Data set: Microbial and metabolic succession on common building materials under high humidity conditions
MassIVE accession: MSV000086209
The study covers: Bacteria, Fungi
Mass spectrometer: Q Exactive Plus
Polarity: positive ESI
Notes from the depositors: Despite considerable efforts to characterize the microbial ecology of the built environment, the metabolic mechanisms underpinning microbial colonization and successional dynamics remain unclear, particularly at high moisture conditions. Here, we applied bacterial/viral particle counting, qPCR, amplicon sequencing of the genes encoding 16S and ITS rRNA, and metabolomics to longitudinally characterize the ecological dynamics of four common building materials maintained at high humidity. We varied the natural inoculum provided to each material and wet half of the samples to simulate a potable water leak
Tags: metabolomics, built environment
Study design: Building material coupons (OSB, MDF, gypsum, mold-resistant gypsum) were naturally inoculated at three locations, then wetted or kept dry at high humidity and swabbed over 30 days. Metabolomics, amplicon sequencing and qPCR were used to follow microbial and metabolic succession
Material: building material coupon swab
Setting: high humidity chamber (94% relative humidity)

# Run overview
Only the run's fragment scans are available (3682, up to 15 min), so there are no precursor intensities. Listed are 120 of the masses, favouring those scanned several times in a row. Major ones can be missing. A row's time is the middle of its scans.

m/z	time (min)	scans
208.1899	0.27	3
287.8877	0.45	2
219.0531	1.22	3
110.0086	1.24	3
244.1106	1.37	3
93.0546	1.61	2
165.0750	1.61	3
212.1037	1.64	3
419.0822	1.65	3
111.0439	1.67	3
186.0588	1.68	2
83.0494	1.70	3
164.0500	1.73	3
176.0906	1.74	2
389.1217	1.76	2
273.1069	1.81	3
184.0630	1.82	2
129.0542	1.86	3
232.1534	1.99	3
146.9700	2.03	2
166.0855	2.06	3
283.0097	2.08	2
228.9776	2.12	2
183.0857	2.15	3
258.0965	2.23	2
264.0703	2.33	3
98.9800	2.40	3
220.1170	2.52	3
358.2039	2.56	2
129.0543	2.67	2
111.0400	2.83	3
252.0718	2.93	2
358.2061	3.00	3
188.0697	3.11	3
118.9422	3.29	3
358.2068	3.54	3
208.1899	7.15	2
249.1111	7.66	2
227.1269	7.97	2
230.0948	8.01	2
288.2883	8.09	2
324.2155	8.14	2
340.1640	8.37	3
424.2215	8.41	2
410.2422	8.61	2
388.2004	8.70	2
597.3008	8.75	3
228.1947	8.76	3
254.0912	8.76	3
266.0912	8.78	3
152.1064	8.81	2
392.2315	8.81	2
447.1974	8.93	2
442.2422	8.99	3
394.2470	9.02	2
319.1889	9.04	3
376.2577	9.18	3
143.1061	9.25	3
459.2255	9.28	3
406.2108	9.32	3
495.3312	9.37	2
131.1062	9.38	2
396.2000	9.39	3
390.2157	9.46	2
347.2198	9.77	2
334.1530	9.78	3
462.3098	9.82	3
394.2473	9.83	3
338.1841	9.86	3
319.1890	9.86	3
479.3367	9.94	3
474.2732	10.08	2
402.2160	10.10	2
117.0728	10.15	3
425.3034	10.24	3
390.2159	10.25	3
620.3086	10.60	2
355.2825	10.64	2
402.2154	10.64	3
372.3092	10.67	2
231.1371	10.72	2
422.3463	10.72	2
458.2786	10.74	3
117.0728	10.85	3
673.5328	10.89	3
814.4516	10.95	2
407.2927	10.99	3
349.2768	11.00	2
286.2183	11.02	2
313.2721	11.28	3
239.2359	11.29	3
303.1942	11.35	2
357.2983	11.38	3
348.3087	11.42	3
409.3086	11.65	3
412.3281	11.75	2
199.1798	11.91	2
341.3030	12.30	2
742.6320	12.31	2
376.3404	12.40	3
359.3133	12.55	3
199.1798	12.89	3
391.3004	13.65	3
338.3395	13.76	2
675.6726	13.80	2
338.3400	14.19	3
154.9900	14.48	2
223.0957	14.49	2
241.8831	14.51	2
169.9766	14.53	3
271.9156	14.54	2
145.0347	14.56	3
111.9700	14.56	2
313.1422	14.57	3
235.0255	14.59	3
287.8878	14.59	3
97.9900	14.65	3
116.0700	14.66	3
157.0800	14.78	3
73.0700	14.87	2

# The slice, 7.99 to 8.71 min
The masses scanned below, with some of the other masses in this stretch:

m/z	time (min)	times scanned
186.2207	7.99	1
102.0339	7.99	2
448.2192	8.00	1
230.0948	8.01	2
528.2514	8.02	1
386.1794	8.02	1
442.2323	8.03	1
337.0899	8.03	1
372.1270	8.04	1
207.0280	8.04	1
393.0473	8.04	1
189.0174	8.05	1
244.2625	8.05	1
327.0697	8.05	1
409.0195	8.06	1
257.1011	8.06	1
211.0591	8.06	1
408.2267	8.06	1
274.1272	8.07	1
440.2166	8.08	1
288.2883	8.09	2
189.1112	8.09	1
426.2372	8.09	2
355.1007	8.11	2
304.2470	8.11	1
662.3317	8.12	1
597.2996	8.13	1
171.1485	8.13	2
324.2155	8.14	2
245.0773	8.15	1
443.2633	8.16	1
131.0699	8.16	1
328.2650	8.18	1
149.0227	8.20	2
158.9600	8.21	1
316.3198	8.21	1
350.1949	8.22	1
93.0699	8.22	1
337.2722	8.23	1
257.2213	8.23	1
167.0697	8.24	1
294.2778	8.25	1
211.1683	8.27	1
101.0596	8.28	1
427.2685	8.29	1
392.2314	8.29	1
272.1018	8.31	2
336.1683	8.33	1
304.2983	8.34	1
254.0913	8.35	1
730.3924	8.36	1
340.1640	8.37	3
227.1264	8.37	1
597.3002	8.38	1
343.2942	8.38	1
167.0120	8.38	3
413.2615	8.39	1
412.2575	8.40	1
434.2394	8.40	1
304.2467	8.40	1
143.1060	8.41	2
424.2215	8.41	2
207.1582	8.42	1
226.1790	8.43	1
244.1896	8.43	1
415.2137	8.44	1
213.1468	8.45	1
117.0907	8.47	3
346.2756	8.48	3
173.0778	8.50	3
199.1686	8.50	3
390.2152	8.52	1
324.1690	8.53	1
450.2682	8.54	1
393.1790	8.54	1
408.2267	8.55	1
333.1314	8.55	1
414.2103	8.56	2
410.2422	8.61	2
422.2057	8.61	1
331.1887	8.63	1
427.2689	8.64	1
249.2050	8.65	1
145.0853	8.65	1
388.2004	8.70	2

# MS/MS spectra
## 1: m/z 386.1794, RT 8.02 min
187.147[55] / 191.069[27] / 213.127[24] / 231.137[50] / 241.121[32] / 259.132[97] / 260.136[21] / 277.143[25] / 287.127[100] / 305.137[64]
Likely formula C18H24O8 ([M+NH4]+, ion C18H28NO8+). Class: Carboxylic acids and derivatives.
Structure candidates for C18H24O8 [M+NH4]+, most likely first:
CCCC1CC(C(=O)O)=C(C(=O)O)CC(CC)CC(C(=O)O)=C1C(=O)O (13%)
1,2-dicyclopentylcyclobutane-1,2,3,4-tetracarboxylic acid, O=C(O)C1C(C(=O)O)C(C(=O)O)(C2CCCC2)C1(C(=O)O)C1CCCC1 (6%)
something else (81%)
Annotated peaks:
m/z 187.147 C14H19+ (loss of C4H9NO8)
m/z 191.069 C11H11O3+ (loss of C7H17NO5)
m/z 213.127 C15H17O+
m/z 231.137 C15H19O2+ (loss of C3H9NO6)
m/z 259.132 C16H19O3+
m/z 277.143 C16H21O4+ (loss of C2H7NO4)
m/z 287.127 C17H19O4+
m/z 305.137 C17H21O5+

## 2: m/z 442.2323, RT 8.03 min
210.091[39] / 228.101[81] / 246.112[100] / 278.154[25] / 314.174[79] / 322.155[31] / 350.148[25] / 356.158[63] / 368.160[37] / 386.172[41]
Likely formula C24H31N3O5 ([M+H]+, ion C24H32N3O5+).
Structure candidates for C24H31N3O5 [M+H]+, most likely first:
C=CC(C)(C)c1[nH]c2c3c(ccc2c1CC1NC(=O)C(C)NC1=O)OC(C)(C)C(O)C3O (in silico) (13%)
something else (87%)
Annotated peaks:
m/z 210.091 C14H12NO+
m/z 228.101 C14H14NO2+
m/z 246.112 C14H16NO3+ (loss of C10H16N2O2)
m/z 278.154 C19H20NO+ (loss of C5H12N2O4)
m/z 314.174 C19H24NO3+ (loss of C5H8N2O2)
m/z 322.155 C19H20N3O2+ (loss of C5H12O3)
m/z 368.160 C20H22N3O4+ (loss of C4H10O)
m/z 386.172 C20H24N3O5+ (loss of C4H8)

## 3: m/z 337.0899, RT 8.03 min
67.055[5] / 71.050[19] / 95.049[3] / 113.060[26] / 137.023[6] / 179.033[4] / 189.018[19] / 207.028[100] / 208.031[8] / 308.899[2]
Ion formula probably C16H17O8+.
Annotated peaks:
m/z 67.055 C5H7+
m/z 71.050 C4H7O+
m/z 113.060 C6H9O2+
m/z 137.023 C7H5O3+
m/z 207.028 C10H7O5+ (loss of C6H10O3)

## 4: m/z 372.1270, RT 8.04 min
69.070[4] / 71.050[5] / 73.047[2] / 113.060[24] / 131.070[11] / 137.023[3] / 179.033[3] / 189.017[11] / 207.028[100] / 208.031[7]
Composition C16H22NO9+; not identified further.
Annotated peaks:
m/z 69.070 C5H9+
m/z 71.050 C4H7O+
m/z 113.060 C6H9O2+
m/z 131.070 C6H11O3+
m/z 207.028 C10H7O5+ (loss of C6H15NO4)

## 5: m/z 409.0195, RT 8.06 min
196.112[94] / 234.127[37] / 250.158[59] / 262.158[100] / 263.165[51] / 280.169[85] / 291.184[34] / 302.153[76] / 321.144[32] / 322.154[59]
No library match. No confident formula.

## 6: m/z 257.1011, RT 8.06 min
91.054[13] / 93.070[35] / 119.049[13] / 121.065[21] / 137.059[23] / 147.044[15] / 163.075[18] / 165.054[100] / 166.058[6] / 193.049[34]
Likely formula C12H16O6 ([M+H]+, ion C12H17O6+).
Annotated peaks:
m/z 91.054 C7H7+ (loss of C5H10O6)
m/z 93.070 C7H9+ (loss of C5H8O6)
m/z 119.049 C8H7O+ (loss of C4H10O5)
m/z 121.065 C8H9O+ (loss of C4H8O5)
m/z 137.059 C8H9O2+ (loss of C4H8O4)
m/z 147.044 C9H7O2+
m/z 163.075 C10H11O2+ (loss of C2H6O4)
m/z 165.054 C9H9O3+ (loss of C3H8O3)
m/z 193.049 C10H9O4+

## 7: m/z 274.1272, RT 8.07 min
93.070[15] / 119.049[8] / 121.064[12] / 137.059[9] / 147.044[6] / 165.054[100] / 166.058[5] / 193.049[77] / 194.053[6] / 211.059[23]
Elutes with scan 6, and the two masses fit one molecule, C12H16O6, as [M+H]+ there and [M+NH4]+ here. So this ion is probably C12H20NO6+.
Annotated peaks:
m/z 93.070 C7H9+ (loss of C5H11NO6)
m/z 119.049 C8H7O+
m/z 121.064 C8H9O+ (loss of C4H11NO5)
m/z 137.059 C8H9O2+ (loss of C4H11NO4)
m/z 147.044 C9H7O2+
m/z 165.054 C9H9O3+
m/z 193.049 C10H9O4+
m/z 211.059 C10H11O5+

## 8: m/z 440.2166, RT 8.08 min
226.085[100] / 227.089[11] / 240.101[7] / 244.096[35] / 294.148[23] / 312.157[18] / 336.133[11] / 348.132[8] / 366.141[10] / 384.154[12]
Composition C24H30N3O5+; not identified further.
Annotated peaks:
m/z 226.085 C14H12NO2+
m/z 240.101 C15H14NO2+
m/z 294.148 C19H20NO2+ (loss of C5H10N2O3)
m/z 336.133 C19H18N3O3+ (loss of C5H12O2)
m/z 384.154 C20H22N3O5+ (loss of C4H8)

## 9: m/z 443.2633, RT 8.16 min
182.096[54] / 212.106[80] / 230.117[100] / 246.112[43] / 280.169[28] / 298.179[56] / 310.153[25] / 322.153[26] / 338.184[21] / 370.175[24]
Likely formula C24H31N3O4 ([M+NH4]+, ion C24H35N4O4+).
Annotated peaks:
m/z 182.096 C13H12N+
m/z 212.106 C14H14NO+
m/z 230.117 C14H16NO2+
m/z 246.112 C14H16NO3+ (loss of C10H19N3O)
m/z 280.169 C19H22NO+ (loss of C5H13N3O3)
m/z 298.179 C19H24NO2+ (loss of C5H11N3O2)
m/z 370.175 C20H24N3O4+ (loss of C4H11N)

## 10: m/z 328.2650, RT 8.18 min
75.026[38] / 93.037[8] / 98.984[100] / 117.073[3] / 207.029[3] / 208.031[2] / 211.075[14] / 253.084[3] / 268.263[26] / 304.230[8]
Ion formula probably C19H38NOS+. This ion alone may not settle the call. Much of the strong signal is not assigned to this ion.

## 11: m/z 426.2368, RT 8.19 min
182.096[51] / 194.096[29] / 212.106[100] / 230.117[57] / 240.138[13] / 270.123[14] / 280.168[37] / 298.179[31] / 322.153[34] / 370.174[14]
Elutes with scan 9, and the two masses fit one molecule, C24H31N3O4, as [M+NH4]+ there and [M+H]+ here. So this ion is probably C24H32N3O4+.
Annotated peaks:
m/z 182.096 C13H12N+
m/z 194.096 C14H12N+
m/z 212.106 C14H14NO+
m/z 230.117 C14H16NO2+ (loss of C10H16N2O2)
m/z 240.138 C16H18NO+ (loss of C8H14N2O3)
m/z 270.123 C15H16N3O2+ (loss of C9H16O2)
m/z 280.168 C19H22NO+ (loss of C5H10N2O3)
m/z 298.179 C19H24NO2+ (loss of C5H8N2O2)

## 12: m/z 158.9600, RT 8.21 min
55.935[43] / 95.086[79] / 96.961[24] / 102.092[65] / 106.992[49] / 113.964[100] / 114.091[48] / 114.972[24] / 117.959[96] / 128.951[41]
Probably not a sample metabolite as such: iron adduct ion, FeC3H5NO3+.

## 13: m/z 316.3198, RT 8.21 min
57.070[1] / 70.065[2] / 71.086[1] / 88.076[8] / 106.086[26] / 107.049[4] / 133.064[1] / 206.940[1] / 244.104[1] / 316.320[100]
Composition C19H42NO2+; not identified further.
Annotated peaks:
m/z 57.070 C4H9+
m/z 71.086 C5H11+
m/z 316.320 C19H42NO2+ (precursor)

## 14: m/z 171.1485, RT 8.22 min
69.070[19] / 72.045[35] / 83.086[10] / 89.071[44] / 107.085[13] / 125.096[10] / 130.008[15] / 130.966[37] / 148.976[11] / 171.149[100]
Tentatively 3-Cyclohexyl-1,1-dimethylurea, CN(C)C(=O)NC1CCCCC1 or a related isomer (C9H18N2O, [M+H]+).
Structure candidates for C9H18N2O [M+H]+, most likely first:
3-Cyclohexyl-1,1-dimethylurea, CN(C)C(=O)NC1CCCCC1 (41%)
something else (59%)
Annotated peaks:
m/z 69.070 C5H9+ (loss of C4H10N2O)
m/z 72.045 C3H6NO+ (loss of C6H13N)
m/z 83.086 C6H11+ (loss of C3H8N2O)
m/z 89.071 C3H9N2O+ (loss of C6H10)
m/z 107.085 C8H11+
m/z 125.096 C8H13O+ (loss of CH6N2)
m/z 171.149 C9H19N2O+ (precursor)

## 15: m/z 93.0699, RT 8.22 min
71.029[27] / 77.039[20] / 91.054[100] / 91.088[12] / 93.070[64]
Ion formula probably C7H9+. Possibly formed in the source.

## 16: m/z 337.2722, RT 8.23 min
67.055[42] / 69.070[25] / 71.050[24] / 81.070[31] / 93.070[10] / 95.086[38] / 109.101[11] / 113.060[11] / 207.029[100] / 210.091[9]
Composition C21H37O3+; not identified further.
Annotated peaks:
m/z 67.055 C5H7+
m/z 69.070 C5H9+
m/z 71.050 C4H7O+
m/z 81.070 C6H9+
m/z 93.070 C7H9+
m/z 95.086 C7H11+
m/z 109.101 C8H13+
m/z 113.060 C6H9O2+

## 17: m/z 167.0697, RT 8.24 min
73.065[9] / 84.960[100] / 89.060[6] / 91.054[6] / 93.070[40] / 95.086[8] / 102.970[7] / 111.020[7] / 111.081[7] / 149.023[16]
Likely formula C9H10O3 ([M+H]+, ion C9H11O3+). Much of the strong signal is not assigned to this ion.

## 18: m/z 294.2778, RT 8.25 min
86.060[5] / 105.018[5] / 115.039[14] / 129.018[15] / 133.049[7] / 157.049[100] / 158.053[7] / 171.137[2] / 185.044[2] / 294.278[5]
Composition C19H36NO+; not identified further. This scan alone may not settle the call. Much of the strong signal is not assigned to this ion.

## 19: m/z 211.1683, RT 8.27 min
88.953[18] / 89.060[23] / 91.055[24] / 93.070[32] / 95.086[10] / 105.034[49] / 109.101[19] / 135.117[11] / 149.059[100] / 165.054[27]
Composition C13H23O2+; not identified further. This scan alone may not settle the call.

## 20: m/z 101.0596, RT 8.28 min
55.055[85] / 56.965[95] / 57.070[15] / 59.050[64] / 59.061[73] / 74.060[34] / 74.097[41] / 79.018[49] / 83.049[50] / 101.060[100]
Likely formula C5H8O2 ([M+H]+, ion C5H9O2+).

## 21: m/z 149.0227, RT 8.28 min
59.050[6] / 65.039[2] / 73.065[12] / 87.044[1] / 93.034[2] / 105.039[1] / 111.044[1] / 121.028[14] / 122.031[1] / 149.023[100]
Composition C8H5O3+; not identified further.

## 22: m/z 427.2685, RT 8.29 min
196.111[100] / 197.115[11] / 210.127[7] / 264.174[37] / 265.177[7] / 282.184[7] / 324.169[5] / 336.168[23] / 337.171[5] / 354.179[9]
Ion formula probably C24H35N4O3+. This ion alone may not settle the call.
Annotated peaks:
m/z 196.111 C14H14N+
m/z 210.127 C15H16N+
m/z 264.174 C19H22N+ (loss of C5H13N3O3)

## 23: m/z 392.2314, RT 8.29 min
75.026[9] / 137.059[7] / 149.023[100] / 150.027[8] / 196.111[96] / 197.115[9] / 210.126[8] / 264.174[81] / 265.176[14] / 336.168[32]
Likely formula C24H29N3O2 ([M+H]+, ion C24H30N3O2+).
Annotated peaks:
m/z 137.059 C8H9O2+
m/z 196.111 C14H14N+ (loss of C10H16N2O2)
m/z 264.174 C19H22N+ (loss of C5H8N2O2)

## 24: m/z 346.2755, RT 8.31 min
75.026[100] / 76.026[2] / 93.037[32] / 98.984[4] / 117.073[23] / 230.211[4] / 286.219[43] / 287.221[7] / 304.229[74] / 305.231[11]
Ion formula probably C19H40NO2S+. This scan alone may not settle the call.
Annotated peaks:
m/z 75.026 C3H7S+
m/z 93.037 C3H9OS+
m/z 117.073 C6H13S+
m/z 230.211 C13H28NO2+ (loss of C6H12S)

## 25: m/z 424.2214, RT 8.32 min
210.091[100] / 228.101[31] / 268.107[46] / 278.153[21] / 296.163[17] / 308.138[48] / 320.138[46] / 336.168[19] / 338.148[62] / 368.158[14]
Likely formula C24H29N3O4 ([M+H]+, ion C24H30N3O4+).
Annotated peaks:
m/z 210.091 C14H12NO+
m/z 228.101 C14H14NO2+ (loss of C10H16N2O2)
m/z 268.107 C15H14N3O2+ (loss of C9H16O2)
m/z 278.153 C19H20NO+ (loss of C5H10N2O3)
m/z 296.163 C19H22NO2+ (loss of C5H8N2O2)
m/z 308.138 C18H18N3O2+ (loss of C6H12O2)

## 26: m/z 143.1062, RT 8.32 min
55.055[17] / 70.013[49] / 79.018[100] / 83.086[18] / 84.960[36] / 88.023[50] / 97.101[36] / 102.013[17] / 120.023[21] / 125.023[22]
Likely formula C8H14O2 ([M+H]+, ion C8H15O2+). Much of the strong signal is not assigned to this ion.

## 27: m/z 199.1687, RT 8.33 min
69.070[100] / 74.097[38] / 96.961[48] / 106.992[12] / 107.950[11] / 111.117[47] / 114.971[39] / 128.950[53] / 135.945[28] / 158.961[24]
Likely formula C12H22O2 ([M+H]+, ion C12H23O2+). Much of the strong signal is not assigned to this ion.

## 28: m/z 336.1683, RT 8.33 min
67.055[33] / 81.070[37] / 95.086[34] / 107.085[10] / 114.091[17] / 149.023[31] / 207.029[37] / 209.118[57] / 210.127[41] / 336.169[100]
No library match. No confident formula. Small ions: 114.091 C6H12NO+, 107.085 C8H11+, 95.086 C7H11+, 81.070 C6H9+, 67.055 C5H7+.

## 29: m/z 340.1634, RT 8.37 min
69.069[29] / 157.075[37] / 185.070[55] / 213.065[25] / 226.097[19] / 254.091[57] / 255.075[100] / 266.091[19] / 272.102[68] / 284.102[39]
Likely formula C19H21N3O3 ([M+H]+, ion C19H22N3O3+).
Structure candidates for C19H21N3O3 [M+H]+, most likely first:
C=CC(C)(C)c1[nH]c2ccccc2c1C=C1NC(=O)C(C)(O)NC1=O (16%)
Cristatumin A, C=CC(C)(C)c1[nH]c2ccccc2c1C=C1NC(=O)C(CO)NC1=O (6%)
something else (78%)
Annotated peaks:
m/z 69.069 C5H9+
m/z 157.075 C10H9N2+ (loss of C9H13NO3)
m/z 185.070 C11H9N2O+ (loss of C8H13NO2)
m/z 213.065 C12H9N2O2+ (loss of C7H13NO)
m/z 226.097 C13H12N3O+ (loss of C6H10O2)
m/z 254.091 C14H12N3O2+ (loss of C5H10O)
m/z 266.091 C15H12N3O2+ (loss of C4H10O)
m/z 272.102 C14H14N3O3+ (loss of C5H8)
m/z 284.102 C15H14N3O3+ (loss of C4H8)

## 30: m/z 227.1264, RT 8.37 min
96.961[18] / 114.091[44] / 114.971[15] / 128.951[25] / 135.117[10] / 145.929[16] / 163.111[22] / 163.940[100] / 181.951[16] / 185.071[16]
Ion formula probably C12H19O4+. Much of the strong signal is not assigned to this ion.

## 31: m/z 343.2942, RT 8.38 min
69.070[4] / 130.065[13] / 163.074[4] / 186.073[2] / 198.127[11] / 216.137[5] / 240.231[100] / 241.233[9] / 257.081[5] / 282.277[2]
Composition C19H39N2O3+; not identified further.

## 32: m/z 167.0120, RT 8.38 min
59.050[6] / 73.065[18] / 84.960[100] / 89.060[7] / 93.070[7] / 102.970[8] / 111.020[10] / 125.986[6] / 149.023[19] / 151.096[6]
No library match. No confident formula. Small ions: 59.050 C3H7O+.

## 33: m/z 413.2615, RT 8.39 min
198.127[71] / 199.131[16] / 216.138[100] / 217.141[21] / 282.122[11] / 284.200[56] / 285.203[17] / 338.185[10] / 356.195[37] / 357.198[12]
Likely formula C24H33N3O3 ([M+H]+, ion C24H34N3O3+). Class: Carboxylic acids and derivatives. What was isolated is the M+1 isotope of that ion.

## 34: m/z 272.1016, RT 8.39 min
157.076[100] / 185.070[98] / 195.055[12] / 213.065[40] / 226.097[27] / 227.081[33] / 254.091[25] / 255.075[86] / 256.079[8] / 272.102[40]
Composition C14H14N3O3+; not identified further.
Annotated peaks:
m/z 157.076 C10H9N2+ (loss of C4H5NO3)
m/z 185.070 C11H9N2O+ (loss of C3H5NO2)
m/z 195.055 C12H7N2O+ (loss of C2H7NO2)
m/z 213.065 C12H9N2O2+ (loss of C2H5NO)
m/z 226.097 C13H12N3O+ (loss of CH2O2)
m/z 227.081 C13H11N2O2+ (loss of CH3NO)
m/z 254.091 C14H12N3O2+ (loss of H2O)
m/z 255.075 C14H11N2O3+ (loss of NH3)
m/z 272.102 C14H14N3O3+ (precursor)

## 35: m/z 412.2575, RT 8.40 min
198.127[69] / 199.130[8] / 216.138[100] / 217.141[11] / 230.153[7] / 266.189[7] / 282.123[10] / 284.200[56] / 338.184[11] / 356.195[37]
Likely formula C24H33N3O3 ([M+H]+, ion C24H34N3O3+). Class: Carboxylic acids and derivatives.
Annotated peaks:
m/z 198.127 C14H16N+
m/z 216.138 C14H18NO+ (loss of C10H16N2O2)
m/z 230.153 C15H20NO+ (loss of C9H14N2O2)
m/z 266.189 C19H24N+ (loss of C5H10N2O3)
m/z 282.123 C16H16N3O2+ (loss of C8H18O)
m/z 284.200 C19H26NO+ (loss of C5H8N2O2)

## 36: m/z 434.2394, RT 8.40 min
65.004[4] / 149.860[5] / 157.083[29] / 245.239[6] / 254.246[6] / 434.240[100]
Appears at about the same time as scan 35, and together they fit one molecule, C24H33N3O3, as [M+H]+ there and [M+Na]+ here. The ion is then C24H33N3NaO3+.
Annotated peaks:
m/z 157.083 C6H14NaO3+
m/z 434.240 C24H33N3NaO3+ (precursor)

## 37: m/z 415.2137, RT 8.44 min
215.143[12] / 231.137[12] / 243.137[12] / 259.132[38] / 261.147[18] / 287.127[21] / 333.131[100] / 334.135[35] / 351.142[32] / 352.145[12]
Ion formula probably C20H32NO8+. What was isolated is the M+1 isotope of that ion.

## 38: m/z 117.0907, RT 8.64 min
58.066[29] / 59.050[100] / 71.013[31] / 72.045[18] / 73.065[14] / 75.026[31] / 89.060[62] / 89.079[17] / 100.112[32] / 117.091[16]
Ion formula probably C6H13O2+. Possibly formed in the source.
Annotated peaks:
m/z 59.050 C3H7O+ (loss of C3H6O)
m/z 73.065 C4H9O+ (loss of C2H4O)
m/z 89.060 C4H9O2+ (loss of C2H4)
m/z 117.091 C6H13O2+ (precursor)

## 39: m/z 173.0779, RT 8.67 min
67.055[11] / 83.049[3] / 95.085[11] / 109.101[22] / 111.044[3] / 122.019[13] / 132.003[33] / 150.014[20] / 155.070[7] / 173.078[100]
Ion formula probably C6H14NaO4+. This spectrum alone may not be enough to confirm it.

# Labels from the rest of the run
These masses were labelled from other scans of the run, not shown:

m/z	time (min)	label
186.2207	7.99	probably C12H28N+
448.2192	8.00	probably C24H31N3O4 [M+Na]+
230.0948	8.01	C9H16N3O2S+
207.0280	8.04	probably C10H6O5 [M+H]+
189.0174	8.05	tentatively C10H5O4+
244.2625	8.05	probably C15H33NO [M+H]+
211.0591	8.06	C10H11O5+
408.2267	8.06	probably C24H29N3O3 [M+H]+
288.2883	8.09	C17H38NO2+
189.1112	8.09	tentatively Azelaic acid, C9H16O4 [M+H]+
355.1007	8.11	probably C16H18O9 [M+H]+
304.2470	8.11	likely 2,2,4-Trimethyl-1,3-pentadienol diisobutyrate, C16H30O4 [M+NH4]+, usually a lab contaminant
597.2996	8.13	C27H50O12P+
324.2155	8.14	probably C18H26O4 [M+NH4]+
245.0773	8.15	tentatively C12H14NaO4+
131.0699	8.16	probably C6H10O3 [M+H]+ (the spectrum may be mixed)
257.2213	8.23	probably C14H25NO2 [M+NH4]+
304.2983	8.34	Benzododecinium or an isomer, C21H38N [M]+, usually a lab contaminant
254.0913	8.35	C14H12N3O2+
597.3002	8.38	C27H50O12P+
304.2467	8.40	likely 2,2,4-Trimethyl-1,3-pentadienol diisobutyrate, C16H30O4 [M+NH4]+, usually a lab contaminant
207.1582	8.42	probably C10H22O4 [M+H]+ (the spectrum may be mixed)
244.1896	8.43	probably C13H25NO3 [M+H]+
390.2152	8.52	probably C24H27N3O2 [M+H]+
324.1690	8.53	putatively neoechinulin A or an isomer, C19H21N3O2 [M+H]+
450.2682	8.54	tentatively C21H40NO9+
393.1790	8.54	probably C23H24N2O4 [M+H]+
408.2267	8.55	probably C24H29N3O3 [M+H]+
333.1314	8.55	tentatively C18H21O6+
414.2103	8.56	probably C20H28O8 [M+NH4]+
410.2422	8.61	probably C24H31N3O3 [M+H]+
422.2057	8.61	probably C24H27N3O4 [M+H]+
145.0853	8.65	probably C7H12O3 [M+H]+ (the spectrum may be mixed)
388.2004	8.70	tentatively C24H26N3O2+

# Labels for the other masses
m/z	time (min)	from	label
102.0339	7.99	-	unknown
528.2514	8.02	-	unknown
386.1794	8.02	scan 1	probably C18H24O8 [M+NH4]+
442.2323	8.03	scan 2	probably C24H31N3O5 [M+H]+
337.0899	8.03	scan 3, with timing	probably [M+H-H2O]+ of the molecule that gives 355.1007 (C16H18O9)
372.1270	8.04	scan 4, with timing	probably [M+NH4]+ of the molecule that gives 355.1007 (C16H18O9)
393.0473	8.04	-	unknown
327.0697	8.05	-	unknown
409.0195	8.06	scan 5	unknown
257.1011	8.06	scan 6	probably C12H16O6 [M+H]+
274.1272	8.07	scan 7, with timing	probably [M+NH4]+ of the molecule that gives 257.1011 (C12H16O6)
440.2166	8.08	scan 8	C24H30N3O5+
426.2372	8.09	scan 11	probably C24H31N3O4 [M+H]+
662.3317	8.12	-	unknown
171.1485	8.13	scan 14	tentatively 3-Cyclohexyl-1,1-dimethylurea or an isomer, C9H18N2O [M+H]+
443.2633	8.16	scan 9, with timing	probably [M+NH4]+ of the molecule that gives 426.2372 (C24H31N3O4)
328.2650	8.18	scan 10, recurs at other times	tentatively C19H38NOS+ (the spectrum may be mixed) (perhaps background, or a peak's tail)
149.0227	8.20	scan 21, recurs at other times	probably C8H5O3+ (perhaps background, or a peak's tail)
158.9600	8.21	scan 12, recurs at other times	probably an iron adduct ion (perhaps background, or a peak's tail)
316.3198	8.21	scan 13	C19H42NO2+
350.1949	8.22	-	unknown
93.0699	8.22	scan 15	tentatively C7H9+
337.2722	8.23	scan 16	C21H37O3+
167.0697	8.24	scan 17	probably C9H10O3 [M+H]+ (the spectrum may be mixed)
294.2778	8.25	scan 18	probably C19H36NO+ (the spectrum may be mixed)
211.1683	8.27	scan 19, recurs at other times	probably C13H23O2+ (perhaps background, or a peak's tail)
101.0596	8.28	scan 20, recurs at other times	probably C5H8O2 [M+H]+ (perhaps background, or a peak's tail)
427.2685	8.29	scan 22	tentatively C24H35N4O3+
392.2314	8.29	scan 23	probably C24H29N3O2 [M+H]+
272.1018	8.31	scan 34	C14H14N3O3+
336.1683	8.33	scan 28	unknown
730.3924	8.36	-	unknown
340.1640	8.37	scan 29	probably C19H21N3O3 [M+H]+
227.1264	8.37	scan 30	tentatively C12H19O4+ (the spectrum may be mixed)
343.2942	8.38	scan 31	probably C19H39N2O3+
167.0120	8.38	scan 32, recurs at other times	unknown (perhaps background, or a peak's tail)
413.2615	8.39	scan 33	perhaps an isotope peak of C24H34N3O3+
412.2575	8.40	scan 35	probably C24H33N3O3 [M+H]+
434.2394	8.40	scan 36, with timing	probably [M+Na]+ of the molecule that gives 412.2575 (C24H33N3O3)
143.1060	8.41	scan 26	probably C8H14O2 [M+H]+ (the spectrum may be mixed)
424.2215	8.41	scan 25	probably C24H29N3O4 [M+H]+
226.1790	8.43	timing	probably [M+H-H2O]+ of the molecule that gives 244.1896 (C13H25NO3)
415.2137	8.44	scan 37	perhaps an isotope peak of C20H32NO8+
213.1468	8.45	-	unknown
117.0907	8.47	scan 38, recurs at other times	tentatively C6H13O2+ (perhaps background, or a peak's tail)
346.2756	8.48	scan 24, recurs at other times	tentatively C19H40NO2S+ (perhaps background, or a peak's tail)
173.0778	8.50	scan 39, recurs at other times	tentatively C6H14NaO4+ (perhaps background, or a peak's tail)
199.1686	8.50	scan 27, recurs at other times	probably C12H22O2 [M+H]+ (the spectrum may be mixed) (perhaps background, or a peak's tail)
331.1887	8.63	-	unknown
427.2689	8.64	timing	probably [M+NH4]+ of the molecule that gives 410.2422 (C24H31N3O3)
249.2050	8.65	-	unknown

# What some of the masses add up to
- At 8.06 min, 2 masses probably come from one molecule, C12H16O6: 257.1011 [M+H]+ and 274.1272 [M+NH4]+.
- At 8.09 min, 2 masses probably come from one molecule, C24H31N3O4: 426.2372 [M+H]+ and 443.2633 [M+NH4]+.
- At 8.11 min, 3 masses probably come from one molecule, C16H18O9: 355.1007 [M+H]+, 372.1270 [M+NH4]+ and 337.0899 [M+H-H2O]+.
- At 8.40 min, 2 masses probably come from one molecule, C24H33N3O3: 412.2575 [M+H]+ and 434.2394 [M+Na]+.
- At 8.43 min, 2 masses probably come from one molecule, C13H25NO3: 244.1896 [M+H]+ and 226.1790 [M+H-H2O]+.
- At 8.61 min, 2 masses probably come from one molecule, C24H31N3O3: 410.2422 [M+H]+ and 427.2689 [M+NH4]+.